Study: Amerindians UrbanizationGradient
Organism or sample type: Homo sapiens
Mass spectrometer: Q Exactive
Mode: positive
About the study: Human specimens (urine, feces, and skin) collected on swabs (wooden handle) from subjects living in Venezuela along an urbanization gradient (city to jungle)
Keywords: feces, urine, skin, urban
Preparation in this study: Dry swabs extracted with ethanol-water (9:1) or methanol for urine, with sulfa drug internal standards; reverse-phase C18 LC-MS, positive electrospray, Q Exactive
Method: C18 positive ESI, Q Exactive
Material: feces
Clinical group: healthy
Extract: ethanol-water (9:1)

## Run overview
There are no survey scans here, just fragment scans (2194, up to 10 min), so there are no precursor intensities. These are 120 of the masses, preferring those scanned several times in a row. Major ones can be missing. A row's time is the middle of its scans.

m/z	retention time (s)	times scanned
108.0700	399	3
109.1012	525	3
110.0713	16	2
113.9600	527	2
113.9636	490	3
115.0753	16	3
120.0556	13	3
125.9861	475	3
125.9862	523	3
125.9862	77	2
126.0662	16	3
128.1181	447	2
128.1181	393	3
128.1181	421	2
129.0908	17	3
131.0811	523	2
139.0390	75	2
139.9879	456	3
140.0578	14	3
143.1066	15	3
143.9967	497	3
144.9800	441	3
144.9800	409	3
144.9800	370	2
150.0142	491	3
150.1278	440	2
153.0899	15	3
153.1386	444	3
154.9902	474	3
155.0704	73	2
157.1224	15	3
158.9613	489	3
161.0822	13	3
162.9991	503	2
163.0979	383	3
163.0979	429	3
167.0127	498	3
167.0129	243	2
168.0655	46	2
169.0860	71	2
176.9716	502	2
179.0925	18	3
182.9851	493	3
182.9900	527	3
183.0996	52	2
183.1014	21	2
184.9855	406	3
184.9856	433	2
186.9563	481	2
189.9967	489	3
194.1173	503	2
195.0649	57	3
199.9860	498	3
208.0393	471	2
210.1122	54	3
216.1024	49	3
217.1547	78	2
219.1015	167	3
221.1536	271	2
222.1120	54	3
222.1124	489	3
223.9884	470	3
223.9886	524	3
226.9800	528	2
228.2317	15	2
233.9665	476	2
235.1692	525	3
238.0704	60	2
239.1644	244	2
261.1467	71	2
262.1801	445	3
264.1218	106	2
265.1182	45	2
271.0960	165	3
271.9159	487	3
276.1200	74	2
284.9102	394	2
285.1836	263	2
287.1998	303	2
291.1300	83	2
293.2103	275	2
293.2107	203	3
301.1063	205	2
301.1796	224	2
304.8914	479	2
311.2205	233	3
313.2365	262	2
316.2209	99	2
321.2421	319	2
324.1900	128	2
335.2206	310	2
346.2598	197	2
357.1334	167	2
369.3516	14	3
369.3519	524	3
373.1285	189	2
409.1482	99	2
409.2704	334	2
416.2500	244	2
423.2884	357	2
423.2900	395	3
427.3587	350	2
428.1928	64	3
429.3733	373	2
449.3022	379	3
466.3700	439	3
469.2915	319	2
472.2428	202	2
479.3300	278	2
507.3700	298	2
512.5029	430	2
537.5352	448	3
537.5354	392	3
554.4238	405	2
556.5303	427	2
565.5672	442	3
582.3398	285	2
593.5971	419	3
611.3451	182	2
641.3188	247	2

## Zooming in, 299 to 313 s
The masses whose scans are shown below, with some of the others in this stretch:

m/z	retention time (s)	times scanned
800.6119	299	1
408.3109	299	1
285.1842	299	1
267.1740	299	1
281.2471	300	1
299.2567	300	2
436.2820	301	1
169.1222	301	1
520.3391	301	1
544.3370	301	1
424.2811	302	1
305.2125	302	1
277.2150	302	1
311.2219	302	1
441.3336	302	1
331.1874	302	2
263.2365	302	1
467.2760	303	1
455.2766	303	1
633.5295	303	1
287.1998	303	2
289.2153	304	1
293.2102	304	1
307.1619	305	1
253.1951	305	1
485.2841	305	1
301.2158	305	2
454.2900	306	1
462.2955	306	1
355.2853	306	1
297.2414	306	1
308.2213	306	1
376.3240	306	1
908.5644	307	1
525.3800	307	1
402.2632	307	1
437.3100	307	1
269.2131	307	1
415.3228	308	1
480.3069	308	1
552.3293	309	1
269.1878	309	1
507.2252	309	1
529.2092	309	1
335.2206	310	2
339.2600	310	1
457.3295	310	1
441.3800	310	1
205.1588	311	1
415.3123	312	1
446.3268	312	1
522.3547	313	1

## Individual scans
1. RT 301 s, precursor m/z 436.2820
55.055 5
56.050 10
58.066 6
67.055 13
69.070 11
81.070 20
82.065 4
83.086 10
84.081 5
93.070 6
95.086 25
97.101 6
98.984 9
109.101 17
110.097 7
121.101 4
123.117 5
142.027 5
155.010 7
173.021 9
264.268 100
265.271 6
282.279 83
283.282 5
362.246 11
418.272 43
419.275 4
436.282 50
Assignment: Probably LPE O-16:2, C21H42NO6P, as [M+H]+. Confidence 0.75.
Peak assignments:
  55.055 C4H7+
  56.050 C3H6N+
  58.066 C3H8N+
  67.055 C5H7+
  69.070 C5H9+
  81.070 C6H9+
  82.065 C5H8N+
  83.086 C6H11+
  84.081 C5H10N+
  93.070 C7H9+
  95.086 C7H11+
  97.101 C7H13+
  98.984 H4O4P+
  109.101 C8H13+
  110.097 C7H12N+
  123.117 C9H15+
  142.027 C2H9NO4P+
  155.010 C3H8O5P+
  173.021 C3H10O6P+
  264.268 C18H34N+ (loss of C3H9O6P)
  282.279 C18H36NO+ (loss of C3H7O5P)
  362.246 C18H37NO4P+ (loss of C3H6O2)
  418.272 C21H41NO5P+ (loss of H2O)
  436.282 C21H43NO6P+ (precursor)

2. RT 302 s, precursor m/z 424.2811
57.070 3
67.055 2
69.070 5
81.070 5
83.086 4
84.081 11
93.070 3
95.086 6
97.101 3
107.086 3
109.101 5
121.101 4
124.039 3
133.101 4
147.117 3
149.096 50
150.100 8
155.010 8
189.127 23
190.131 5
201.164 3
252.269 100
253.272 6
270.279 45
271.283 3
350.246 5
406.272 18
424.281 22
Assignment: Probably LPE O-15:1, C20H42NO6P, as [M+H]+. Confidence 0.71.
Peak assignments:
  69.070 C5H9+
  81.070 C6H9+
  84.081 C5H10N+
  95.086 C7H11+
  109.101 C8H13+
  133.101 C10H13+
  149.096 C10H13O+
  155.010 C3H8O5P+
  189.127 C13H17O+
  252.269 C17H34N+ (loss of C3H9O6P)
  270.279 C17H36NO+ (loss of C3H7O5P)
  350.246 C17H37NO4P+ (loss of C3H6O2)
  406.272 C20H41NO5P+ (loss of H2O)
  424.281 C20H43NO6P+ (precursor)

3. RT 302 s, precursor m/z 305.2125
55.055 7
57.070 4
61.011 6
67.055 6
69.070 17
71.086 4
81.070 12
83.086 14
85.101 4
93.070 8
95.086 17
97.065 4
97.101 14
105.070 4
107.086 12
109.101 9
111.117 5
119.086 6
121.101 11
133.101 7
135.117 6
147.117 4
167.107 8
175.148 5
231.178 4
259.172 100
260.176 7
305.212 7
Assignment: C16H33O3S+; most likely C16H32O3S as [M+H]+. No structure assigned. Confidence 0.77.
Peak assignments:
  55.055 C4H7+
  61.011 C2H5S+
  67.055 C5H7+
  69.070 C5H9+
  71.086 C5H11+
  81.070 C6H9+
  83.086 C6H11+
  85.101 C6H13+
  93.070 C7H9+
  95.086 C7H11+
  97.101 C7H13+
  107.086 C8H11+
  109.101 C8H13+
  111.117 C8H15+ (loss of C8H18O3S)
  119.086 C9H11+
  133.101 C10H13+
  135.117 C10H15+
  147.117 C11H15+
  167.107 C10H15O2+
  175.148 C13H19+
  231.178 C13H27OS+ (loss of C3H6O2)
  259.172 C14H27O2S+ (loss of C2H6O)
  305.212 C16H33O3S+ (precursor)

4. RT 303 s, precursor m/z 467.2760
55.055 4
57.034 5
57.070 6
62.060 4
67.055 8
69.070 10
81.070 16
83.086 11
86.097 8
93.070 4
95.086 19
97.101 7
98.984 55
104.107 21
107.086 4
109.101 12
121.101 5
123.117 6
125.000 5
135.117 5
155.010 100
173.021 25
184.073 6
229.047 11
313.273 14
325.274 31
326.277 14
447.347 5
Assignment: C22H44O8P+; most likely C22H43O8P as [M+H]+. No structure assigned. Confidence 0.89. Class: Glycerophospholipids.
Peak assignments:
  57.034 C3H5O+
  57.070 C4H9+
  67.055 C5H7+
  69.070 C5H9+
  81.070 C6H9+
  83.086 C6H11+
  93.070 C7H9+
  95.086 C7H11+
  97.101 C7H13+
  98.984 H4O4P+
  107.086 C8H11+
  109.101 C8H13+
  123.117 C9H15+
  125.000 C2H6O4P+
  135.117 C10H15+
  155.010 C3H8O5P+
  173.021 C3H10O6P+
  229.047 C6H14O7P+
  313.273 C19H37O3+ (loss of C3H7O5P)
  325.274 C20H37O3+ (loss of C2H7O5P)

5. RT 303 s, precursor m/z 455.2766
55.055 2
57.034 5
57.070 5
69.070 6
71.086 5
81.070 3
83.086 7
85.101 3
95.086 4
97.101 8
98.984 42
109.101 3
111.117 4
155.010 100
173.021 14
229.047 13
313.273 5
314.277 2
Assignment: Tentatively the lipid LPG O-15:1 (C21H43O8P, [M+H]+). Confidence 0.50.
Peak assignments:
  57.034 C3H5O+
  57.070 C4H9+
  69.070 C5H9+
  71.086 C5H11+
  83.086 C6H11+
  95.086 C7H11+
  97.101 C7H13+
  98.984 H4O4P+
  155.010 C3H8O5P+
  173.021 C3H10O6P+
  229.047 C6H14O7P+
  313.273 C19H37O3+ (loss of C2H7O5P)

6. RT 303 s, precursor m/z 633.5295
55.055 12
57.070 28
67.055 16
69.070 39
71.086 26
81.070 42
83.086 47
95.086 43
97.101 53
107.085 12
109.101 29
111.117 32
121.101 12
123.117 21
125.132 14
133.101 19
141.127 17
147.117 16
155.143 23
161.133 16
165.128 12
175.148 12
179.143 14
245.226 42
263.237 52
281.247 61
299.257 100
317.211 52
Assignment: Composition C36H73O8+; not identified further. Confidence 0.99. Class: Fatty Acyls.
Peak assignments:
  55.055 C4H7+
  57.070 C4H9+
  67.055 C5H7+
  69.070 C5H9+
  71.086 C5H11+
  81.070 C6H9+
  83.086 C6H11+
  95.086 C7H11+
  97.101 C7H13+
  107.085 C8H11+
  109.101 C8H13+
  111.117 C8H15+
  123.117 C9H15+
  125.132 C9H17+
  133.101 C10H13+
  141.127 C9H17O+
  147.117 C11H15+
  155.143 C10H19O+
  161.133 C12H17+
  165.128 C11H17O+
  175.148 C13H19+
  179.143 C12H19O+
  245.226 C18H29+
  263.237 C18H31O+
  281.247 C18H33O2+
  299.257 C18H35O3+
  317.211 C20H29O3+

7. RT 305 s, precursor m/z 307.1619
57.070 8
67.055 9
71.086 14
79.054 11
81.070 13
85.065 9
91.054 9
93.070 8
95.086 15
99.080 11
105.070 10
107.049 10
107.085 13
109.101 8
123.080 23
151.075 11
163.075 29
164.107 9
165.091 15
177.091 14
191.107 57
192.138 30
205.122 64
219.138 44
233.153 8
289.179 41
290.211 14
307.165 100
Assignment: Small ions: 109.101 C8H13+, 107.085 C8H11+, 105.070 C8H9+, 95.086 C7H11+, 93.070 C7H9+, 91.054 C7H7+, 81.070 C6H9+, 79.054 C6H7+, 71.086 C5H11+, 67.055 C5H7+, 57.070 C4H9+. No formula scored well. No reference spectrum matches.

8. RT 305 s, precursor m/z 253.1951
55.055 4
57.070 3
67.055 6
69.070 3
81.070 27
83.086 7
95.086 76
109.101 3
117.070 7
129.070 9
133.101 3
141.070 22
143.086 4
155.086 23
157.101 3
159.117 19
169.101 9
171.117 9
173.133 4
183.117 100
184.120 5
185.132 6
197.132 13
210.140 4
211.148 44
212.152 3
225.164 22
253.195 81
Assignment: Composition C19H25+; not identified further. Confidence 1.00.
Peak assignments:
  67.055 C5H7+ (loss of C14H18)
  81.070 C6H9+ (loss of C13H16)
  83.086 C6H11+ (loss of C13H14)
  95.086 C7H11+ (loss of C12H14)
  117.070 C9H9+ (loss of C10H16)
  129.070 C10H9+ (loss of C9H16)
  141.070 C11H9+ (loss of C8H16)
  155.086 C12H11+ (loss of C7H14)
  159.117 C12H15+ (loss of C7H10)
  169.101 C13H13+ (loss of C6H12)
  171.117 C13H15+ (loss of C6H10)
  183.117 C14H15+ (loss of C5H10)
  185.132 C14H17+ (loss of C5H8)
  197.132 C15H17+ (loss of C4H8)
  211.148 C16H19+ (loss of C3H6)
  225.164 C17H21+ (loss of C2H4)
  253.195 C19H25+ (precursor)

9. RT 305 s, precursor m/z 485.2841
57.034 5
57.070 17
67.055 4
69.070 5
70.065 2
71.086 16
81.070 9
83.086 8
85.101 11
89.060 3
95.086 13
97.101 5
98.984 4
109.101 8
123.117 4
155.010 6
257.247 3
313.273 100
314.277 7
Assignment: Ion formula probably C22H42N2NaO8+. This ion alone may not settle the call. Confidence 0.58.
Peak assignments:
  57.034 C3H5O+
  57.070 C4H9+
  67.055 C5H7+
  69.070 C5H9+
  71.086 C5H11+
  81.070 C6H9+
  83.086 C6H11+
  85.101 C6H13+
  95.086 C7H11+
  97.101 C7H13+
  109.101 C8H13+
  313.273 C19H37O3+ (loss of C3H5N2NaO5)

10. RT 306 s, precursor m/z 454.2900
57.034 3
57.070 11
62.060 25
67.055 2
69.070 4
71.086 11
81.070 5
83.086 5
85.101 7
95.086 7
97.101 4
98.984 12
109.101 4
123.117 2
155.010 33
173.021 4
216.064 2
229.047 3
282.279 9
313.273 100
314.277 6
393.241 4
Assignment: Lipid: LPE 16:0 (C21H44NO7P, [M+H]+). The spectrum gives chain length, not branching or attachment site.
Peak assignments:
  57.070 C4H9+
  62.060 C2H8NO+
  69.070 C5H9+
  71.086 C5H11+
  81.070 C6H9+
  83.086 C6H11+
  85.101 C6H13+
  95.086 C7H11+
  98.984 H4O4P+
  155.010 C3H8O5P+
  173.021 C3H10O6P+
  282.279 C18H36NO+ (loss of C3H9O6P)
  313.273 C19H37O3+ (loss of C2H8NO4P)

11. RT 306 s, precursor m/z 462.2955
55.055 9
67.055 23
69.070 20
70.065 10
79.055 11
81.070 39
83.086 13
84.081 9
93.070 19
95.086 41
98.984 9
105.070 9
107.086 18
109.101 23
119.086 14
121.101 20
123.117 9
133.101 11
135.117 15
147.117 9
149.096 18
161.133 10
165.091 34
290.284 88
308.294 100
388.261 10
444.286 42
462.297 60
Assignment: Probably LPE O-18:3, C23H44NO6P, as [M+H]+. Confidence 0.83.
Peak assignments:
  55.055 C4H7+
  67.055 C5H7+
  69.070 C5H9+
  70.065 C4H8N+
  79.055 C6H7+
  81.070 C6H9+
  83.086 C6H11+
  84.081 C5H10N+
  93.070 C7H9+
  95.086 C7H11+
  98.984 H4O4P+
  105.070 C8H9+
  107.086 C8H11+
  109.101 C8H13+
  119.086 C9H11+
  123.117 C9H15+
  133.101 C10H13+
  135.117 C10H15+
  147.117 C11H15+
  149.096 C10H13O+
  161.133 C12H17+
  165.091 C10H13O2+
  290.284 C20H36N+ (loss of C3H9O6P)
  308.294 C20H38NO+ (loss of C3H7O5P)
  388.261 C20H39NO4P+ (loss of C3H6O2)
  444.286 C23H43NO5P+ (loss of H2O)
  462.297 C23H45NO6P+ (precursor)

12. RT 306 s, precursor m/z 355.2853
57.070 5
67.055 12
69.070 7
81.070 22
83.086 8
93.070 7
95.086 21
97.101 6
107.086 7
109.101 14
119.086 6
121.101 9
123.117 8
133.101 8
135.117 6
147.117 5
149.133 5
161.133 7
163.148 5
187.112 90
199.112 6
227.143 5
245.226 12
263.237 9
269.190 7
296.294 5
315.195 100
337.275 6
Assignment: Composition C21H39O4+; not identified further. Confidence 1.00.
Peak assignments:
  57.070 C4H9+
  67.055 C5H7+
  69.070 C5H9+
  81.070 C6H9+
  83.086 C6H11+
  93.070 C7H9+
  95.086 C7H11+
  97.101 C7H13+
  107.086 C8H11+
  109.101 C8H13+
  119.086 C9H11+
  123.117 C9H15+
  133.101 C10H13+
  135.117 C10H15+
  147.117 C11H15+
  149.133 C11H17+
  161.133 C12H17+
  163.148 C12H19+ (loss of C9H20O4)
  187.112 C13H15O+
  245.226 C18H29+
  263.237 C18H31O+ (loss of C3H8O3)
  337.275 C21H37O3+ (loss of H2O)

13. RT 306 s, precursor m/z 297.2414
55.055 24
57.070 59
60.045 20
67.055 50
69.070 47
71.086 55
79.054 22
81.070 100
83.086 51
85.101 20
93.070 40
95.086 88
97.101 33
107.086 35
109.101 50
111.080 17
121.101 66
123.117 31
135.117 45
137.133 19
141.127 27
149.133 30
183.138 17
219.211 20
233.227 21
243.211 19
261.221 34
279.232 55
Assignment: Composition C18H33O3+; not identified further. Confidence 1.00.
Peak assignments:
  55.055 C4H7+
  57.070 C4H9+
  67.055 C5H7+
  69.070 C5H9+
  71.086 C5H11+
  79.054 C6H7+
  81.070 C6H9+
  83.086 C6H11+
  85.101 C6H13+
  93.070 C7H9+
  95.086 C7H11+
  97.101 C7H13+
  107.086 C8H11+ (loss of C10H22O3)
  109.101 C8H13+ (loss of C10H20O3)
  111.080 C7H11O+ (loss of C11H22O2)
  123.117 C9H15+ (loss of C9H18O3)
  135.117 C10H15+ (loss of C8H18O3)
  137.133 C10H17+ (loss of C8H16O3)
  141.127 C9H17O+ (loss of C9H16O2)
  149.133 C11H17+ (loss of C7H16O3)
  183.138 C11H19O2+ (loss of C7H14O)
  219.211 C16H27+ (loss of C2H6O3)
  233.227 C17H29+ (loss of CH2O2 + H2O)
  243.211 C18H27+ (loss of 3 H2O)
  261.221 C18H29O+ (loss of 2 H2O)
  279.232 C18H31O2+ (loss of H2O)

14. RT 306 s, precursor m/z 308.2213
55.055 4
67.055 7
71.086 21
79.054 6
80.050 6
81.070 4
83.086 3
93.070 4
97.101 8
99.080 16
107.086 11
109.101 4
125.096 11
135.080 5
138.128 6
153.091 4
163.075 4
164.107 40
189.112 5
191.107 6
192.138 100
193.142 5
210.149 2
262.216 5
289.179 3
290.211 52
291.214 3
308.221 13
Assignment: Composition C18H30NO3+; not identified further. Confidence 0.99.
Peak assignments:
  67.055 C5H7+
  71.086 C5H11+
  79.054 C6H7+
  80.050 C5H6N+
  81.070 C6H9+
  97.101 C7H13+
  99.080 C6H11O+
  107.086 C8H11+
  125.096 C8H13O+ (loss of C10H17NO2)
  135.080 C9H11O+ (loss of C9H19NO2)
  138.128 C9H16N+ (loss of C9H14O3)
  164.107 C10H14NO+ (loss of C8H16O2)
  191.107 C12H15O2+ (loss of C6H15NO)
  192.138 C12H18NO+ (loss of C6H12O2)
  262.216 C17H28NO+ (loss of CH2O2)
  290.211 C18H28NO2+ (loss of H2O)
  308.221 C18H30NO3+ (precursor)

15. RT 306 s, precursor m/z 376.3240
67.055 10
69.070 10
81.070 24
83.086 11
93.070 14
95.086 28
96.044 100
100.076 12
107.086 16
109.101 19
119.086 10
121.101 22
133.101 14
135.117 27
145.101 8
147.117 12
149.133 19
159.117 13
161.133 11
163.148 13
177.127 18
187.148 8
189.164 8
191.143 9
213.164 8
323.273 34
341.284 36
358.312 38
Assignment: Tentatively CC(CCC(N)=O)C1CCC2C3CCC4CC(O)CCC4(C)C3CCC12C or a related isomer (C24H41NO2, [M+H]+). Confidence 0.52. Class: Steroids and steroid derivatives.
Ranked candidates for C24H41NO2 [M+H]+:
  CC(CCC(N)=O)C1CCC2C3CCC4CC(O)CCC4(C)C3CCC12C, p=0.36
  CC(CCC(N)=O)C1CCC2C3C(O)CC4CCCCC4(C)C3CCC12C, p=0.13
  other, p=0.51
Peak assignments:
  67.055 C5H7+
  69.070 C5H9+
  81.070 C6H9+
  83.086 C6H11+
  93.070 C7H9+
  95.086 C7H11+
  96.044 C5H6NO+
  100.076 C5H10NO+
  107.086 C8H11+
  109.101 C8H13+
  119.086 C9H11+
  133.101 C10H13+
  135.117 C10H15+
  145.101 C11H13+
  147.117 C11H15+
  149.133 C11H17+
  159.117 C12H15+
  161.133 C12H17+
  163.148 C12H19+
  177.127 C12H17O+ (loss of C12H25NO)
  187.148 C14H19+ (loss of C10H23NO2)
  189.164 C14H21+ (loss of C10H21NO2)
  191.143 C13H19O+ (loss of C11H23NO)
  323.273 C24H35+ (loss of 2 H2O + NH3)
  341.284 C24H37O+ (loss of H2O + NH3)
  358.312 C24H40NO+ (loss of H2O)

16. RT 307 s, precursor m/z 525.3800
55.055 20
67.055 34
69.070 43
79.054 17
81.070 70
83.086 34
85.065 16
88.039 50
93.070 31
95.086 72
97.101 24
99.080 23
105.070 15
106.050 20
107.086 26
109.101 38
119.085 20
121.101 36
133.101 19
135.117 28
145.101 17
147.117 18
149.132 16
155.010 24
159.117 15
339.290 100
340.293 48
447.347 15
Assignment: Ion formula probably C30H53O7+. This ion alone may not settle the call. Confidence 0.64.
Peak assignments:
  55.055 C4H7+
  67.055 C5H7+
  69.070 C5H9+
  79.054 C6H7+
  81.070 C6H9+
  83.086 C6H11+
  85.065 C5H9O+
  93.070 C7H9+
  95.086 C7H11+
  97.101 C7H13+
  99.080 C6H11O+
  105.070 C8H9+
  107.086 C8H11+
  109.101 C8H13+
  119.085 C9H11+
  133.101 C10H13+
  135.117 C10H15+
  145.101 C11H13+
  147.117 C11H15+
  149.132 C11H17+
  159.117 C12H15+
  339.290 C21H39O3+ (loss of C9H14O4)
  447.347 C28H47O4+ (loss of C2H6O3)

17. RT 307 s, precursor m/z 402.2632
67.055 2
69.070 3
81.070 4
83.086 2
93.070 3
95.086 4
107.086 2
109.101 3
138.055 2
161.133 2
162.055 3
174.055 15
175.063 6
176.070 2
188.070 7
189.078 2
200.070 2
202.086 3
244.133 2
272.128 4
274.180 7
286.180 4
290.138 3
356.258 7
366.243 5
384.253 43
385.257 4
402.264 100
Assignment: C24H36NO4+; most likely C24H35NO4 as [M+H]+. No structure assigned. Confidence 0.83.
Peak assignments:
  67.055 C5H7+
  69.070 C5H9+
  81.070 C6H9+
  83.086 C6H11+
  93.070 C7H9+
  95.086 C7H11+
  107.086 C8H11+
  109.101 C8H13+
  138.055 C7H8NO2+
  161.133 C12H17+
  162.055 C9H8NO2+
  174.055 C10H8NO2+
  175.063 C10H9NO2+•
  176.070 C10H10NO2+
  188.070 C11H10NO2+
  200.070 C12H10NO2+
  202.086 C12H12NO2+
  244.133 C15H18NO2+ (loss of C9H18O2)
  272.128 C16H18NO3+ (loss of C8H18O)
  274.180 C17H24NO2+ (loss of C7H12O2)
  286.180 C18H24NO2+ (loss of C6H12O2)
  290.138 C16H20NO4+ (loss of C8H16)
  356.258 C23H34NO2+ (loss of CH2O2)
  366.243 C24H32NO2+ (loss of 2 H2O)
  384.253 C24H34NO3+ (loss of H2O)
  402.264 C24H36NO4+ (precursor)

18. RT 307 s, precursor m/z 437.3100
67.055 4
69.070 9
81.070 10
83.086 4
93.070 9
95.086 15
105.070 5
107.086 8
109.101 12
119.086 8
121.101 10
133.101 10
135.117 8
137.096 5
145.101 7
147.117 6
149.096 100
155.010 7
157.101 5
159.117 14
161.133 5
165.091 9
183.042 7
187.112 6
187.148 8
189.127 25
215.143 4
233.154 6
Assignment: Small ions: 161.133 C12H17+, 159.117 C12H15+, 147.117 C11H15+, 145.101 C11H13+, 135.117 C10H15+, 133.101 C10H13+, 119.086 C9H11+, 109.101 C8H13+, 107.086 C8H11+, 105.070 C8H9+, 95.086 C7H11+, 93.070 C7H9+, 81.070 C6H9+, 69.070 C5H9+. Formula candidates: C22H45O8+ 0.41. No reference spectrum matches.

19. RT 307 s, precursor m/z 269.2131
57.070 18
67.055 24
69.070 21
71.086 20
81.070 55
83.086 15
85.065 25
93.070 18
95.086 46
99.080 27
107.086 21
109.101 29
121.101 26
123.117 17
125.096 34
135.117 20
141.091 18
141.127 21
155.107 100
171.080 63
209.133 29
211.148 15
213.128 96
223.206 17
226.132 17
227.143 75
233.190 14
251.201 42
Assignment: Tentatively the lipid FA 16:2;O (C16H28O3, [M+H]+). Confidence 0.51.
Peak assignments:
  57.070 C4H9+
  67.055 C5H7+
  69.070 C5H9+
  71.086 C5H11+ (loss of C11H18O3)
  81.070 C6H9+ (loss of C10H20O3)
  83.086 C6H11+ (loss of C10H18O3)
  85.065 C5H9O+ (loss of C11H20O2)
  93.070 C7H9+ (loss of C9H20O3)
  95.086 C7H11+ (loss of C9H18O3)
  99.080 C6H11O+ (loss of C10H18O2)
  107.086 C8H11+ (loss of C8H18O3)
  109.101 C8H13+ (loss of C8H16O3)
  123.117 C9H15+ (loss of C7H14O3)
  125.096 C8H13O+ (loss of C8H16O2)
  135.117 C10H15+ (loss of C6H14O3)
  141.091 C8H13O2+ (loss of C8H16O)
  141.127 C9H17O+ (loss of C7H12O2)
  155.107 C9H15O2+ (loss of C7H14O)
  223.206 C15H27O+ (loss of CH2O2)
  233.190 C16H25O+ (loss of 2 H2O)
  251.201 C16H27O2+ (loss of H2O)

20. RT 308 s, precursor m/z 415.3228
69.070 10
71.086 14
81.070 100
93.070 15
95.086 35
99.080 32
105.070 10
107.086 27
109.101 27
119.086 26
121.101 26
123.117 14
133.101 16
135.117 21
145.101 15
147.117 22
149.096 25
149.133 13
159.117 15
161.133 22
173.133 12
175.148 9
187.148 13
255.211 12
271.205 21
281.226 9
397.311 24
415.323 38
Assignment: Composition C27H43O3+; not identified further. Confidence 1.00.
Peak assignments:
  69.070 C5H9+
  71.086 C5H11+
  81.070 C6H9+
  93.070 C7H9+
  95.086 C7H11+
  99.080 C6H11O+
  105.070 C8H9+
  107.086 C8H11+
  109.101 C8H13+
  119.086 C9H11+
  123.117 C9H15+
  133.101 C10H13+
  135.117 C10H15+
  145.101 C11H13+
  147.117 C11H15+
  149.096 C10H13O+
  149.133 C11H17+
  159.117 C12H15+
  161.133 C12H17+
  173.133 C13H17+
  175.148 C13H19+
  187.148 C14H19+
  255.211 C19H27+ (loss of C8H16O3)
  271.205 C19H27O+ (loss of C8H16O2)
  281.226 C21H29+ (loss of C6H14O3)
  397.311 C27H41O2+ (loss of H2O)
  415.323 C27H43O3+ (precursor)

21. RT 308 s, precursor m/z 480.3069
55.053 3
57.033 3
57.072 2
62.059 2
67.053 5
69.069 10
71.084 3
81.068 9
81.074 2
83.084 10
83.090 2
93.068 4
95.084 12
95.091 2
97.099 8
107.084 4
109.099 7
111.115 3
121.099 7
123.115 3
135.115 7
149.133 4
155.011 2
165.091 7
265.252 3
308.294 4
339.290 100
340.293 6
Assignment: [M+H]+ of LPE 18:1, C23H46NO7P (rule-based lipid annotation).
Peak assignments:
  165.091 C10H13O2+
  339.290 C21H39O3+ (loss of C2H8NO4P)

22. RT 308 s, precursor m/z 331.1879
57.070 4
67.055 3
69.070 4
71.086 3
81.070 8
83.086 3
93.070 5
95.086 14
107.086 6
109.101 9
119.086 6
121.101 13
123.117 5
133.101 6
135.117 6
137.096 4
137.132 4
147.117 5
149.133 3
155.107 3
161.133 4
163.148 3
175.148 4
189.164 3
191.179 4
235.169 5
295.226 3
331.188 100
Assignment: Ion formula probably C18H28NaO4+. Confidence 0.70.
Peak assignments:
  57.070 C4H9+
  67.055 C5H7+
  69.070 C5H9+
  71.086 C5H11+
  81.070 C6H9+
  83.086 C6H11+
  93.070 C7H9+
  95.086 C7H11+
  107.086 C8H11+
  109.101 C8H13+
  119.086 C9H11+
  123.117 C9H15+
  133.101 C10H13+ (loss of C8H15NaO4)
  135.117 C10H15+ (loss of C8H13NaO4)
  137.096 C9H13O+ (loss of C9H15NaO3)
  137.132 C10H17+ (loss of C8H11NaO4)
  147.117 C11H15+ (loss of C7H13NaO4)
  149.133 C11H17+ (loss of C7H11NaO4)
  155.107 C9H15O2+ (loss of C9H13NaO2)
  161.133 C12H17+ (loss of C6H11NaO4)
  163.148 C12H19+ (loss of C6H9NaO4)
  175.148 C13H19+ (loss of C5H9NaO4)
  189.164 C14H21+ (loss of C4H7NaO4)
  191.179 C14H23+ (loss of C4H5NaO4)
  235.169 C15H23O2+ (loss of C3H5NaO2)
  331.188 C18H28NaO4+ (precursor)

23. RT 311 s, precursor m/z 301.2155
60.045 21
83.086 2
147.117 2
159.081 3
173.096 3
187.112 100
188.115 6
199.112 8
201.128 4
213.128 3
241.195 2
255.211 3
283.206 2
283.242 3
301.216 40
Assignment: C20H29O2+; most likely C20H28O2 as [M+H]+. No structure assigned. Confidence 0.85. Class: Prenol lipids.
Peak assignments:
  187.112 C13H15O+ (loss of C7H14O)
  199.112 C14H15O+ (loss of C6H14O)
  301.216 C20H29O2+ (precursor)

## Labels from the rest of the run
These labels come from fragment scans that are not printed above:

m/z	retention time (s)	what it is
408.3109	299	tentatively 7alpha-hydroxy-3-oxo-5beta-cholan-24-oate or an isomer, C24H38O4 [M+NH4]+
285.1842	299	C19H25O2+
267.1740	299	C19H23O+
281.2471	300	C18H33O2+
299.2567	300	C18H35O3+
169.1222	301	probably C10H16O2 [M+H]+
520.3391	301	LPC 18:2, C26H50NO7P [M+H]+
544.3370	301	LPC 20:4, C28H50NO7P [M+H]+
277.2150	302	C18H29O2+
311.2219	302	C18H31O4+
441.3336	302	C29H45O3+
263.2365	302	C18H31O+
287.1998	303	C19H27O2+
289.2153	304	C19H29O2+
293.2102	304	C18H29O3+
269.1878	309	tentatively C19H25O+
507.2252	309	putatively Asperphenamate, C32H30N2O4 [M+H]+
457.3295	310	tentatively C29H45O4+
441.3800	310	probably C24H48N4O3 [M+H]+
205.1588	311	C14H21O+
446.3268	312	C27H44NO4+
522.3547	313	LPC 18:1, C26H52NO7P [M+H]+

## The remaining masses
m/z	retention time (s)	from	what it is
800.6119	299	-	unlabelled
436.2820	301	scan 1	likely LPE O-16:2, C21H42NO6P [M+H]+
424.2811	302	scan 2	likely LPE O-15:1, C20H42NO6P [M+H]+
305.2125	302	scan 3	probably C16H32O3S [M+H]+
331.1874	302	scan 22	tentatively C18H28NaO4+
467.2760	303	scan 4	probably C22H43O8P [M+H]+
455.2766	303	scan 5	tentatively LPG O-15:1, C21H43O8P [M+H]+
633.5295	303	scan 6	C36H73O8+
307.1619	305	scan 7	unlabelled
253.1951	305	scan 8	C19H25+
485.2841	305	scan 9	tentatively C22H42N2NaO8+
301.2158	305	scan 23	probably C20H28O2 [M+H]+
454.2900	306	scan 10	LPE 16:0, C21H44NO7P [M+H]+
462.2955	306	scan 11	likely LPE O-18:3, C23H44NO6P [M+H]+
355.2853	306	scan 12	C21H39O4+
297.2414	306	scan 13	C18H33O3+
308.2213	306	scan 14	C18H30NO3+
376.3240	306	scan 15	tentatively CC(CCC(N)=O)C1CCC2C3CCC4CC(O)CCC4(C)C3CCC12C or an isomer, C24H41NO2 [M+H]+
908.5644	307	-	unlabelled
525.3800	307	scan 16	tentatively C30H53O7+
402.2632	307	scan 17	probably C24H35NO4 [M+H]+
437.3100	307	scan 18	unlabelled
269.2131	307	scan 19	tentatively FA 16:2;O, C16H28O3 [M+H]+
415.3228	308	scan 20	C27H43O3+
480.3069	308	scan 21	LPE 18:1, C23H46NO7P [M+H]+
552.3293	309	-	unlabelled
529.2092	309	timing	probably [M+Na]+ of the molecule that gives 507.2252 (putatively Asperphenamate)
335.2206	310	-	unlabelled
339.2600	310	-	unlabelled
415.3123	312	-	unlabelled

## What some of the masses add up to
- At 309 s, 2 masses probably come from one molecule, putatively Asperphenamate (C32H30N2O4): 507.2252 [M+H]+ and 529.2092 [M+Na]+.